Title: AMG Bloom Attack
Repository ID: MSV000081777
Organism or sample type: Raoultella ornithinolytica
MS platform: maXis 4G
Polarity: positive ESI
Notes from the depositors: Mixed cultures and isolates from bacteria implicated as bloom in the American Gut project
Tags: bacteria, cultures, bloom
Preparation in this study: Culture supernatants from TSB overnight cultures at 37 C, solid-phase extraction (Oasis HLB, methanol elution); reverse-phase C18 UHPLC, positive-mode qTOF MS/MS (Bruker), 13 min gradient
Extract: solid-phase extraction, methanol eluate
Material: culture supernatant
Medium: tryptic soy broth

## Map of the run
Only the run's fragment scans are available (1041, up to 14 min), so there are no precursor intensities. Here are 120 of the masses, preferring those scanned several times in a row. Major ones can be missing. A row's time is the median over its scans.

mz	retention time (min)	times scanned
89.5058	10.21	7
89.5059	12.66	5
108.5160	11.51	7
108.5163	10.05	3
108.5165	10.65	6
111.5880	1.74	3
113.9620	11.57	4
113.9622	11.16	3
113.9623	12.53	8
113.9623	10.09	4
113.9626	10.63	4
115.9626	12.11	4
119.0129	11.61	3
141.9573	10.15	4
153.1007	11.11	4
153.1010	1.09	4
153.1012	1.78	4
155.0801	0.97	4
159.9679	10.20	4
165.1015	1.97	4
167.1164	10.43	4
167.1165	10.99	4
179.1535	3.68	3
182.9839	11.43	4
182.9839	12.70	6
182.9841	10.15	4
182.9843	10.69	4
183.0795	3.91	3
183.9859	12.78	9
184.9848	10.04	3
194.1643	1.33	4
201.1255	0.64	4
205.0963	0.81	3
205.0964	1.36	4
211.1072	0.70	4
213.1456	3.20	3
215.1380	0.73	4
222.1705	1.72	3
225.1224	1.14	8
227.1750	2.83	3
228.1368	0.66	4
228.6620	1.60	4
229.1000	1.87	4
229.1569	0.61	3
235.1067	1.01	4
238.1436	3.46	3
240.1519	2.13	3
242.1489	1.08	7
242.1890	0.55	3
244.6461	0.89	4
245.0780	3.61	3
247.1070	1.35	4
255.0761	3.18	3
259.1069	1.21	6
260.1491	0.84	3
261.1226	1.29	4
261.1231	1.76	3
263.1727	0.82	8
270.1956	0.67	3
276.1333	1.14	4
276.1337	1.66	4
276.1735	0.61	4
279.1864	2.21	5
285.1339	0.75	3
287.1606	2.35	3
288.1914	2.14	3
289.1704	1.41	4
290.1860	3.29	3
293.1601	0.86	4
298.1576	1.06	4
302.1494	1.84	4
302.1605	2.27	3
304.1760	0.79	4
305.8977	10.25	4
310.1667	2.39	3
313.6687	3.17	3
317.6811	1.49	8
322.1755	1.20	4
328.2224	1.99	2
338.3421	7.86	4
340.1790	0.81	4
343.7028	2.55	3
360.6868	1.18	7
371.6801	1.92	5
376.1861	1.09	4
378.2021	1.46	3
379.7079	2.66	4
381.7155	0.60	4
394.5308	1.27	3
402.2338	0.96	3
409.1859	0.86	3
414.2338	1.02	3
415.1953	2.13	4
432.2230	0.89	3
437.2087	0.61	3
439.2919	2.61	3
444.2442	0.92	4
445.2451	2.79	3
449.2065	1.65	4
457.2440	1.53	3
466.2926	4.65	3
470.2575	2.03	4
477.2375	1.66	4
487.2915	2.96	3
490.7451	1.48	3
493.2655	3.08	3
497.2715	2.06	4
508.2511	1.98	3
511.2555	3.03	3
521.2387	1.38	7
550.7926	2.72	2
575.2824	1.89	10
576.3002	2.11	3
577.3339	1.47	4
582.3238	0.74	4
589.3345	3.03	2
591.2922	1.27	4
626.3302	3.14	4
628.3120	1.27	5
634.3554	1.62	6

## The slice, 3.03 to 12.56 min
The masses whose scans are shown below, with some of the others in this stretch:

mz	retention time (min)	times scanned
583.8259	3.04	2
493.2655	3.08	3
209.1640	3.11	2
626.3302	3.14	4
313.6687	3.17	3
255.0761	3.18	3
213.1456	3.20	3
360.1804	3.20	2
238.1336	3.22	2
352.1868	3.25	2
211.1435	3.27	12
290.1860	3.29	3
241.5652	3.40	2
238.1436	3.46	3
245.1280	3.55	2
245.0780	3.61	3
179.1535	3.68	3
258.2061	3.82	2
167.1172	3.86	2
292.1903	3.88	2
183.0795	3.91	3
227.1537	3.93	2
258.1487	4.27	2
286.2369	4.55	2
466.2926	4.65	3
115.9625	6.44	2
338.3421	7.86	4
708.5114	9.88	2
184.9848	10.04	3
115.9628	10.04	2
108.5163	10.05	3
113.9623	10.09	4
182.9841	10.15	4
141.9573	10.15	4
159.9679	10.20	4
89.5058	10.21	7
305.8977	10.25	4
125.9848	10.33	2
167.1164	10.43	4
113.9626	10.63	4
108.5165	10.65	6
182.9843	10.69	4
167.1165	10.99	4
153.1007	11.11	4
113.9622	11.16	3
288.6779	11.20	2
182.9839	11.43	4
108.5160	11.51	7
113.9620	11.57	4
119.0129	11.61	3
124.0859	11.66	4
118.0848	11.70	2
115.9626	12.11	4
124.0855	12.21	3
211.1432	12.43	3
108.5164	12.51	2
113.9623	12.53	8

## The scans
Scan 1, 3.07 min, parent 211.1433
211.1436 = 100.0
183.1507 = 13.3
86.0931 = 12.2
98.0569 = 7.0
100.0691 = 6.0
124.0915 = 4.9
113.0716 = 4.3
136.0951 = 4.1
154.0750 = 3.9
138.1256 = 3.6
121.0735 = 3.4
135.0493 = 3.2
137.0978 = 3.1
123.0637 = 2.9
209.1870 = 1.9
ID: Ion formula C11H19N2O2+; adduct and structure open.

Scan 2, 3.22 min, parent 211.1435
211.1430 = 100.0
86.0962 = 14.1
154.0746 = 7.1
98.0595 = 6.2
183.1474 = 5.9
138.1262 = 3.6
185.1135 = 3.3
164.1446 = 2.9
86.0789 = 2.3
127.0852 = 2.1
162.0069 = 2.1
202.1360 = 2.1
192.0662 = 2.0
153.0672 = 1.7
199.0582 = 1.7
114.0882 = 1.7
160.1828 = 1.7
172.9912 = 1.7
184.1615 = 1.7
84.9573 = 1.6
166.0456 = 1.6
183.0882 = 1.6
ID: Tentatively Cyclo(proline-leucine), CC(C)CC1NC(=O)C2CCCN2C1=O or a related isomer (C11H18N2O2, [M+H]+). Class: Carboxylic acids and derivatives.
Peak assignments: m/z 86.0962 C5H12N+; m/z 98.0595 C5H8NO+; m/z 127.0852 C6H11N2O+ (C5H8O lost); m/z 138.1262 C9H16N+ (C2H3NO2 lost); m/z 183.1474 C10H19N2O+ (CO lost); m/z 211.1430 C11H19N2O2+ (precursor)

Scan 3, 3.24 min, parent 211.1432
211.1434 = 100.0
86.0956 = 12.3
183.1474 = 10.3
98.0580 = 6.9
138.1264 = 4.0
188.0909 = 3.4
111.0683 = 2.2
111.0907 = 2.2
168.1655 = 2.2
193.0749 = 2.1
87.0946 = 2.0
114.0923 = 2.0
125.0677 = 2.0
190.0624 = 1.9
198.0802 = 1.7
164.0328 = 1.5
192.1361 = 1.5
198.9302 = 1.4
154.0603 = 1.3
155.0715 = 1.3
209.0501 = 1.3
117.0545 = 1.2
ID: Tentatively Cyclo(proline-leucine), CC(C)CC1NC(=O)C2CCCN2C1=O or a related isomer (C11H18N2O2, [M+H]+). Class: Carboxylic acids and derivatives.
Candidates for C11H18N2O2 [M+H]+, with the chance of each: 0.43 Cyclo(proline-leucine), CC(C)CC1NC(=O)C2CCCN2C1=O; 0.09 CCCCC1NC(=O)C2CCCN2C1=O; 0.48 none of these
Peak assignments: m/z 86.0956 C5H12N+; m/z 111.0907 C6H11N2+; m/z 114.0923 C6H12NO+ (C5H7NO lost); m/z 138.1264 C9H16N+ (C2H3NO2 lost); m/z 183.1474 C10H19N2O+ (CO lost); m/z 211.1434 C11H19N2O2+ (precursor)

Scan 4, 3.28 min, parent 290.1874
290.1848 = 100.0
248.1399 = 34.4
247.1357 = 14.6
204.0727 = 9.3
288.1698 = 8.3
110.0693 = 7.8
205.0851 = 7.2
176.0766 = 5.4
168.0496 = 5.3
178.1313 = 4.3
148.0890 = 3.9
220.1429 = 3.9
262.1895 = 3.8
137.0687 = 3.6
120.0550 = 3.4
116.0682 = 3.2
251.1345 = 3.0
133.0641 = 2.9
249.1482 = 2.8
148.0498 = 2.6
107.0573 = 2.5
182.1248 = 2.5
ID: Ion formula C16H24N3O2+; adduct and structure open.

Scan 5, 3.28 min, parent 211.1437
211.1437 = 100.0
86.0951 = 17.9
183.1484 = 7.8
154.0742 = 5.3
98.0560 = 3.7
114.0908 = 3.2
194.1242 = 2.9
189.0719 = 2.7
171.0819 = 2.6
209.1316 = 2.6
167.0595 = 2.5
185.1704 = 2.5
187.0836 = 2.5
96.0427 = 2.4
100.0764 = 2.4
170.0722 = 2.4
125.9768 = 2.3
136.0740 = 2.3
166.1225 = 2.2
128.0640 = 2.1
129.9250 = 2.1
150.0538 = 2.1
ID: Best ion formula, uncertain: C11H19N2O2+. Class: Carboxylic acids and derivatives.
Peak assignments: m/z 86.0951 C5H12N+; m/z 96.0427 C5H6NO+; m/z 100.0764 C5H10NO+; m/z 114.0908 C6H12NO+ (C5H7NO lost); m/z 136.0740 C8H10NO+ (C3H9NO lost); m/z 166.1225 C10H16NO+ (CH3NO lost); m/z 183.1484 C10H19N2O+ (CO lost); m/z 211.1437 C11H19N2O2+ (precursor)

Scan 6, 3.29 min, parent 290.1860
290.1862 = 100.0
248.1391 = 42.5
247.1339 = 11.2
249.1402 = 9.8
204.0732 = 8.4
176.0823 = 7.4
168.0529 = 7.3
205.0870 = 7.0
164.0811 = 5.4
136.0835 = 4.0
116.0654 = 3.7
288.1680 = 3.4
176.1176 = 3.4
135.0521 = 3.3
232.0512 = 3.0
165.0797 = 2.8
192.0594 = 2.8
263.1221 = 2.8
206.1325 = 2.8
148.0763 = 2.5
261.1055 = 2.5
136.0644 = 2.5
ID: Best ion formula, uncertain: C16H24N3O2+. A better scan would help confirm this.
Peak assignments: m/z 148.0763 C9H10NO+; m/z 164.0811 C8H10N3O+; m/z 176.0823 C9H10N3O+; m/z 176.1176 C10H14N3+; m/z 248.1391 C13H18N3O2+ (C3H6 lost); m/z 290.1862 C16H24N3O2+ (precursor)

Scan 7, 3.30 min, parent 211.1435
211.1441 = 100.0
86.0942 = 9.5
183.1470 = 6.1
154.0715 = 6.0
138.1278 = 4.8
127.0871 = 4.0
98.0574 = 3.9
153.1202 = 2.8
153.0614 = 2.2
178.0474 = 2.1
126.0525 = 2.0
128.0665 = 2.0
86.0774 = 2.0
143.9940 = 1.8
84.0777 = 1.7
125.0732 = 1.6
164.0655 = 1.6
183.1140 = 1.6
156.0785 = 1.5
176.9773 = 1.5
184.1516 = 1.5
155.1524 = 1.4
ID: Best ion formula, uncertain: C11H19N2O2+.

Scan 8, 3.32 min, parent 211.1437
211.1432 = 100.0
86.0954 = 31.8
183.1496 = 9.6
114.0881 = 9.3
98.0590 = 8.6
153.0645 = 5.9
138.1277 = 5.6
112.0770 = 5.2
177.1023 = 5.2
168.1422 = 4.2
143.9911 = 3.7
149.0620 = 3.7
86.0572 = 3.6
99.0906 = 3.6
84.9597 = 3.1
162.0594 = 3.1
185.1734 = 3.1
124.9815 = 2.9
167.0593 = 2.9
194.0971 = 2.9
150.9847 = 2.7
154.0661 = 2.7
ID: Tentatively Cyclo(proline-leucine), CC(C)CC1NC(=O)C2CCCN2C1=O or a related isomer (C11H18N2O2, [M+H]+). Class: Carboxylic acids and derivatives.
Candidates for C11H18N2O2 [M+H]+, with the chance of each: 0.34 Cyclo(proline-leucine), CC(C)CC1NC(=O)C2CCCN2C1=O; 0.66 none of these
Peak assignments: m/z 86.0954 C5H12N+; m/z 98.0590 C5H8NO+; m/z 99.0906 C5H11N2+; m/z 112.0770 C6H10NO+ (C5H9NO lost); m/z 138.1277 C9H16N+ (C2H3NO2 lost); m/z 153.0645 C7H9N2O2+ (C4H10 lost); m/z 177.1023 C10H13N2O+; m/z 183.1496 C10H19N2O+ (CO lost); m/z 211.1432 C11H19N2O2+ (precursor)

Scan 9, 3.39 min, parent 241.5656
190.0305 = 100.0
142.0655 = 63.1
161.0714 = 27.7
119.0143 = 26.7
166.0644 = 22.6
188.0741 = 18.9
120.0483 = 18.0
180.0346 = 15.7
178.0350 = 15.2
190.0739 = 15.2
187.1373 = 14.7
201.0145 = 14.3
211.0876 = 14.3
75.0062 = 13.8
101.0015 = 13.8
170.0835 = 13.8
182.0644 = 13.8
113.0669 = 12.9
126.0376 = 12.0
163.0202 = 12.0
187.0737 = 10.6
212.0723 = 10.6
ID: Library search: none. No formula scored well.

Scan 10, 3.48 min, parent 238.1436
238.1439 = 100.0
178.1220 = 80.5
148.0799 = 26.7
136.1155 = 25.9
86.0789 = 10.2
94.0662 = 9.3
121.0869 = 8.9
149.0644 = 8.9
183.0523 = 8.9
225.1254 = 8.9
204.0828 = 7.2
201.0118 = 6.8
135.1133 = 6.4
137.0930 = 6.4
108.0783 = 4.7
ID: Likely formula C13H19NO3 ([M+H]+, ion C13H20NO3+). A better scan would help confirm this.
Peak assignments: m/z 94.0662 C6H8N+; m/z 121.0869 C5H13O3+; m/z 178.1220 C11H16NO+ (C2H4O2 lost); m/z 238.1439 C13H20NO3+ (precursor)

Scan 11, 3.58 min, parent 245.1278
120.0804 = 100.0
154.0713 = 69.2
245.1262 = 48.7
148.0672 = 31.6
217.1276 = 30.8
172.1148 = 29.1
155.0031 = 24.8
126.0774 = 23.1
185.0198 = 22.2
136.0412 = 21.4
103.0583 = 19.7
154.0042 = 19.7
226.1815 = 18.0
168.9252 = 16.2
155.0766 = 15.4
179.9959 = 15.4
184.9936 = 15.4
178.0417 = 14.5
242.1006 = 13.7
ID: Ion formula C14H17N2O2+; adduct and structure open.

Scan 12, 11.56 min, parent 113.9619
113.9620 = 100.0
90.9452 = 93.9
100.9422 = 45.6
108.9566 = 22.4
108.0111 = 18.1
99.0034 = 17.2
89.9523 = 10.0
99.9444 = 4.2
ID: Reads as inorganic or metal-containing ion. A better scan would help confirm this.

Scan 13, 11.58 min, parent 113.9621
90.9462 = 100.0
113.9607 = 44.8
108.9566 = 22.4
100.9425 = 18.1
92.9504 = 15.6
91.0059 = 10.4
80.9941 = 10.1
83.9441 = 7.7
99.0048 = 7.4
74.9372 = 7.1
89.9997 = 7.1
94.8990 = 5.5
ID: Reads as inorganic or metal-containing ion.

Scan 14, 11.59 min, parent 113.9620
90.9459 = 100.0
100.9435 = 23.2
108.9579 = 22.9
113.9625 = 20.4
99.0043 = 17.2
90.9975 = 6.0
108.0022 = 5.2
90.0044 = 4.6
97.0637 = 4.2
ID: Reads as inorganic or metal-containing ion.

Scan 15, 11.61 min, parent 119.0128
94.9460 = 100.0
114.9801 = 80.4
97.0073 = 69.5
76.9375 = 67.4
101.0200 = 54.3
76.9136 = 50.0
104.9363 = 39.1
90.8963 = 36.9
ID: Reads as inorganic or metal-containing ion. A better scan would help confirm this.

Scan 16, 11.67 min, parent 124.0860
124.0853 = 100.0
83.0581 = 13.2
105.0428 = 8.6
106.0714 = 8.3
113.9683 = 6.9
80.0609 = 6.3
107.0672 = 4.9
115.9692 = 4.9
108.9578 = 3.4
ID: Ion formula C6H10N3+; adduct and structure open. A better scan would help confirm this.

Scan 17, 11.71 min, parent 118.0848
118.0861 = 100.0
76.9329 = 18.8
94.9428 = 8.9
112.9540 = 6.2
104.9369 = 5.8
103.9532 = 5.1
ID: Reads as inorganic or metal-containing ion. A better scan would help confirm this.

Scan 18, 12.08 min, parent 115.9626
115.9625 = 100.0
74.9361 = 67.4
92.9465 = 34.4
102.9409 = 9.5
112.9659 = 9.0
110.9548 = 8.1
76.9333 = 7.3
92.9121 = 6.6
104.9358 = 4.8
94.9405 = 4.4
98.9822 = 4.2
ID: Reads as inorganic or metal-containing ion. A better scan would help confirm this.

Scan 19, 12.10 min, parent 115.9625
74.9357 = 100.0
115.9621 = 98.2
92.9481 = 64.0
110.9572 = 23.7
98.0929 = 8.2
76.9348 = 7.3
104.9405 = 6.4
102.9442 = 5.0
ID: Reads as inorganic or metal-containing ion. A better scan would help confirm this.

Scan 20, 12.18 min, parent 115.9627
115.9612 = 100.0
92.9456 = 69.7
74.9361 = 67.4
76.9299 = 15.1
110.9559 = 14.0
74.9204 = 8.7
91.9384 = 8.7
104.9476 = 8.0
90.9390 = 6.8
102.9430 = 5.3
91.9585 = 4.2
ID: Reads as inorganic or metal-containing ion. A better scan would help confirm this.

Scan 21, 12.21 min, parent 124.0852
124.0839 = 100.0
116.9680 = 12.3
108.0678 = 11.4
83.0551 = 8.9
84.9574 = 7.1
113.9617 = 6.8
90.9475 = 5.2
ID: Reads as inorganic or metal-containing ion. A better scan would help confirm this.

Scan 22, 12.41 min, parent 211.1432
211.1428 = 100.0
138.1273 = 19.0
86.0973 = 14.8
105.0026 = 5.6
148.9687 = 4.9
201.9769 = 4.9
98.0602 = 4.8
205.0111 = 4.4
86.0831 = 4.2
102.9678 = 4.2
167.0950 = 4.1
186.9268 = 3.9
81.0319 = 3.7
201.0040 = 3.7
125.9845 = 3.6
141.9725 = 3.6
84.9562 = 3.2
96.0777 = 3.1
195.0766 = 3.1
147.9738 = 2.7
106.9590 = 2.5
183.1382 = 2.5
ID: Ion formula C11H19N2O2+; adduct and structure open. A better scan would help confirm this.

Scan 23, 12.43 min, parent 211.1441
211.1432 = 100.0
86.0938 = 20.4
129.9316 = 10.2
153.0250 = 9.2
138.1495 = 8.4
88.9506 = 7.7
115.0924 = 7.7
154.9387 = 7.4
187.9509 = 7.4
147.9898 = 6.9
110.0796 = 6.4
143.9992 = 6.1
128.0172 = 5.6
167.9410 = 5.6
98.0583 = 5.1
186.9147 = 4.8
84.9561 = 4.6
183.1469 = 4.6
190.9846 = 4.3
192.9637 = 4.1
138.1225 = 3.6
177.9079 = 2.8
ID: Ion formula C11H19N2O2+; adduct and structure open. A better scan would help confirm this.

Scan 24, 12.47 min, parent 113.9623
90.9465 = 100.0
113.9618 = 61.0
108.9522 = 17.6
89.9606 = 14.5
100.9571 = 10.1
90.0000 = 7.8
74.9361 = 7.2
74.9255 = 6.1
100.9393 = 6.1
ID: Probably not a sample metabolite as such: iron adduct ion, FeC2H4NO+. A better scan would help confirm this.

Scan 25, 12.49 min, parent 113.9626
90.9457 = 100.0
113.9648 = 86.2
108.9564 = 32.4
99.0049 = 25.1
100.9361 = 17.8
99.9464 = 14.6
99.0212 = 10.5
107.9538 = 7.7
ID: Reads as inorganic or metal-containing ion.

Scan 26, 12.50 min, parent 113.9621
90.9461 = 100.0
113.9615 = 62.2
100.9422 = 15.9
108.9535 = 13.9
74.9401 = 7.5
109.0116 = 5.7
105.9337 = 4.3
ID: Probably not a sample metabolite as such: iron adduct ion, FeC2H4NO+. A better scan would help confirm this.

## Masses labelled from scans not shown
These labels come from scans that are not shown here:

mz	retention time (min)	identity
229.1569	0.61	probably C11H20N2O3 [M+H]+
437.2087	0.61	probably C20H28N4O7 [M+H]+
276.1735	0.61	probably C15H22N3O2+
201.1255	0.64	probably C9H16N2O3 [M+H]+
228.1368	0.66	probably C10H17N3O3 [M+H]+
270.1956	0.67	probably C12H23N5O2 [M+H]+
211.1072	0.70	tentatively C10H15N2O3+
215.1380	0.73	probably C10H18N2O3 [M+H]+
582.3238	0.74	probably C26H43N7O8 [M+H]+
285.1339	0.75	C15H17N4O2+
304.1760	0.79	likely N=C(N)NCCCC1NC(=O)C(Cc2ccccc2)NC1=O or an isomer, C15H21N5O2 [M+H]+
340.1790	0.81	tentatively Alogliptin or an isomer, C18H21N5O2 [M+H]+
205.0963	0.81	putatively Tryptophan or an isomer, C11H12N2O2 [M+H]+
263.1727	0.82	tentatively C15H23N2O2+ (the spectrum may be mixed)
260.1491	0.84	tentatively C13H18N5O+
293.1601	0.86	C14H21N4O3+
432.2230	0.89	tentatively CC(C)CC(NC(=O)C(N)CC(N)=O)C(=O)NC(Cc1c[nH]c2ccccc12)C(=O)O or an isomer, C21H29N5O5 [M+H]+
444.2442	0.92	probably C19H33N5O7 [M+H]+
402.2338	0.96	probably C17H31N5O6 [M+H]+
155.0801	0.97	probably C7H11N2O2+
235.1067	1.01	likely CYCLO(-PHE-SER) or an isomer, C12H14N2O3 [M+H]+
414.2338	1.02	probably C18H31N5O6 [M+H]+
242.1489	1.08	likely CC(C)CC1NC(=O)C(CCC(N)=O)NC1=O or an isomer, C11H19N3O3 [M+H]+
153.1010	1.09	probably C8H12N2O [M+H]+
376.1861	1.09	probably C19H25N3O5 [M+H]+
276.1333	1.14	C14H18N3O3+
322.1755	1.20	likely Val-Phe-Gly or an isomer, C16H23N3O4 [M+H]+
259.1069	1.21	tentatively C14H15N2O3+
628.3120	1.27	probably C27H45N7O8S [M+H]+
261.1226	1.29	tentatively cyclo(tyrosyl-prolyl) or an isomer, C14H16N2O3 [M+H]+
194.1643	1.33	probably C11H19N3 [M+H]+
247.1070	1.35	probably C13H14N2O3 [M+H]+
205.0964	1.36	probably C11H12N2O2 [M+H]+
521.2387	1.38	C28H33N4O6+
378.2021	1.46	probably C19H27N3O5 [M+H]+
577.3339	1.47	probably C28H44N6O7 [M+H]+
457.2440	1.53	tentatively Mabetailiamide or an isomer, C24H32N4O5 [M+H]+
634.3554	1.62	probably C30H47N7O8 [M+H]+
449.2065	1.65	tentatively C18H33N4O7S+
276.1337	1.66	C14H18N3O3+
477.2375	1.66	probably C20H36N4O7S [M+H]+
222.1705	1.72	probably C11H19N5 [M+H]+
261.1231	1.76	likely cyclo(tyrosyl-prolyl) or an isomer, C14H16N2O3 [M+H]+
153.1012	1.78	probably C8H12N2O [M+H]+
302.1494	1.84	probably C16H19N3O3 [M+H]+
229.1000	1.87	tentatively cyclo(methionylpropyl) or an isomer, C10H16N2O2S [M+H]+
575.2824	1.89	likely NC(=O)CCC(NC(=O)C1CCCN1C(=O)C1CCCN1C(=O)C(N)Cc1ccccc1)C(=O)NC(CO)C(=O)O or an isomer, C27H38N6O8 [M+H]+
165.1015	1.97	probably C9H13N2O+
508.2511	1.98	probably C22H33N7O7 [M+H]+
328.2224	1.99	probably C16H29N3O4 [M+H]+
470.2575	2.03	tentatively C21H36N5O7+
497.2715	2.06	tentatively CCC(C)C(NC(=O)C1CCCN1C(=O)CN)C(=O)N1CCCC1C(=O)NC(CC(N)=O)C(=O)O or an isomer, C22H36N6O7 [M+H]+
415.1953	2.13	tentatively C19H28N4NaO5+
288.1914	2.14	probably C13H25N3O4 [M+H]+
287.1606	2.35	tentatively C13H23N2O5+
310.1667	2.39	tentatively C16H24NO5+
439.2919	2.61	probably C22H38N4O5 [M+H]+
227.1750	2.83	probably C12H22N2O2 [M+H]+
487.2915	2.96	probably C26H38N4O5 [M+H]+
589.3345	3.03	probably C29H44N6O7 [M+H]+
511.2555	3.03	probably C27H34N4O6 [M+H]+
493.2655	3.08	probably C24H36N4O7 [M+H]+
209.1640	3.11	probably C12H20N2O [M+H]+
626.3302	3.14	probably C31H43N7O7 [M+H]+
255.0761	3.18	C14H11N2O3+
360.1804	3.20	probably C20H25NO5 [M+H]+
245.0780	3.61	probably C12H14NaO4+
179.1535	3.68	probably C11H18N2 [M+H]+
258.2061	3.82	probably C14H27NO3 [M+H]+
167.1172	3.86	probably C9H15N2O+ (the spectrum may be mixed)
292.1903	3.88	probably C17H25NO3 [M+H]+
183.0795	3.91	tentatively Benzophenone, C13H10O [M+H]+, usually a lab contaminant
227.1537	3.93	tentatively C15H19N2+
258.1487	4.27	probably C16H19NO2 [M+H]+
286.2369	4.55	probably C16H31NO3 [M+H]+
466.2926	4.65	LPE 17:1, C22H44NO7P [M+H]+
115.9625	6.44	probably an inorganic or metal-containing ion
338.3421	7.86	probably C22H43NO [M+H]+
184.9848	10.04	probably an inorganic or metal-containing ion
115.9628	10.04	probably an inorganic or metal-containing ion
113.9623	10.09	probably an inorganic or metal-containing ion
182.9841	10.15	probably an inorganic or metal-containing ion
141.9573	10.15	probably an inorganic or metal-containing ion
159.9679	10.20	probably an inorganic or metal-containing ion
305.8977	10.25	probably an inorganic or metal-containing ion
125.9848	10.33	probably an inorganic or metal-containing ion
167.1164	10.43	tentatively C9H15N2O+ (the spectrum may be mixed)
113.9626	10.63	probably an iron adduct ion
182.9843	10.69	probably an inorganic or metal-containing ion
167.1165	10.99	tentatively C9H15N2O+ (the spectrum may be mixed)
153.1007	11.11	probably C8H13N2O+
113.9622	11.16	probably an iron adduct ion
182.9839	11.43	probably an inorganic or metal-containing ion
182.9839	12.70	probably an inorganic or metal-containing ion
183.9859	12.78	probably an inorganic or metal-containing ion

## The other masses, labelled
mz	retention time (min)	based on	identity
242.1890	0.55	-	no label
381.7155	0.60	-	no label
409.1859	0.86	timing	probably [2M+H]+ of the molecule that gives 205.0963 (putatively Tryptophan or an isomer)
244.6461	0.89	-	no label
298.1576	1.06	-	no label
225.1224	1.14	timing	probably [M+H-NH3]+ of the molecule that gives 242.1489 (likely CC(C)CC1NC(=O)C(CCC(N)=O)NC1=O or an isomer)
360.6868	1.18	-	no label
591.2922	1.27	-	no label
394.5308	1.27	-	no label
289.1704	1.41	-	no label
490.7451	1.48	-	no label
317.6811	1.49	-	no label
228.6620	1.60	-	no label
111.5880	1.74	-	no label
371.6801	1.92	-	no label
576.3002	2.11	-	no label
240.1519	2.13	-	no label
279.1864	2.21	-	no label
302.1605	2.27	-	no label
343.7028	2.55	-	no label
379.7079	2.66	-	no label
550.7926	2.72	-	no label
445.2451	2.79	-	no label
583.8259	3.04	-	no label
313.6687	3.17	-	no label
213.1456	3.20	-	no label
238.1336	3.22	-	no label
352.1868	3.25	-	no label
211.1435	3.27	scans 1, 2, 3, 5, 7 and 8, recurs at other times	tentatively Cyclo(proline-leucine) or an isomer, C11H18N2O2 [M+H]+ (perhaps background, or a peak's tail)
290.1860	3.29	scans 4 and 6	probably C16H24N3O2+
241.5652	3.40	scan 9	no label
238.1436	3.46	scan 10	probably C13H19NO3 [M+H]+
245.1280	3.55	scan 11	probably C14H17N2O2+
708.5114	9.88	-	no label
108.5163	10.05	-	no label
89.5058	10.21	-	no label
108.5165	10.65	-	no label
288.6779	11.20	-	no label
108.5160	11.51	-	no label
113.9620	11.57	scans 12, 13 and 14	probably an inorganic or metal-containing ion
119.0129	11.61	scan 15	probably an inorganic or metal-containing ion
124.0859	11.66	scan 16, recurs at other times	probably C6H10N3+ (perhaps background, or a peak's tail)
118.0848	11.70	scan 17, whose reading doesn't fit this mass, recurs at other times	no label (perhaps background, or a peak's tail)
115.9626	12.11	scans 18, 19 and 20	probably an inorganic or metal-containing ion
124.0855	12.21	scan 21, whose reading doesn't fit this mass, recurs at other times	no label (perhaps background, or a peak's tail)
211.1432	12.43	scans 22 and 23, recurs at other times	probably C11H19N2O2+ (perhaps background, or a peak's tail)
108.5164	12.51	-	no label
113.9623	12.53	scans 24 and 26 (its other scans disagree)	probably an iron adduct ion
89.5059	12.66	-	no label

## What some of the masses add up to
- At 0.81 min, 2 masses probably come from one molecule, putatively Tryptophan or an isomer (C11H12N2O2): 205.0963 [M+H]+ and 409.1859 [2M+H]+.
- At 1.08 min, 2 masses probably come from one molecule, likely CC(C)CC1NC(=O)C(CCC(N)=O)NC1=O or an isomer (C11H19N3O3): 242.1489 [M+H]+ and 225.1224 [M+H-NH3]+.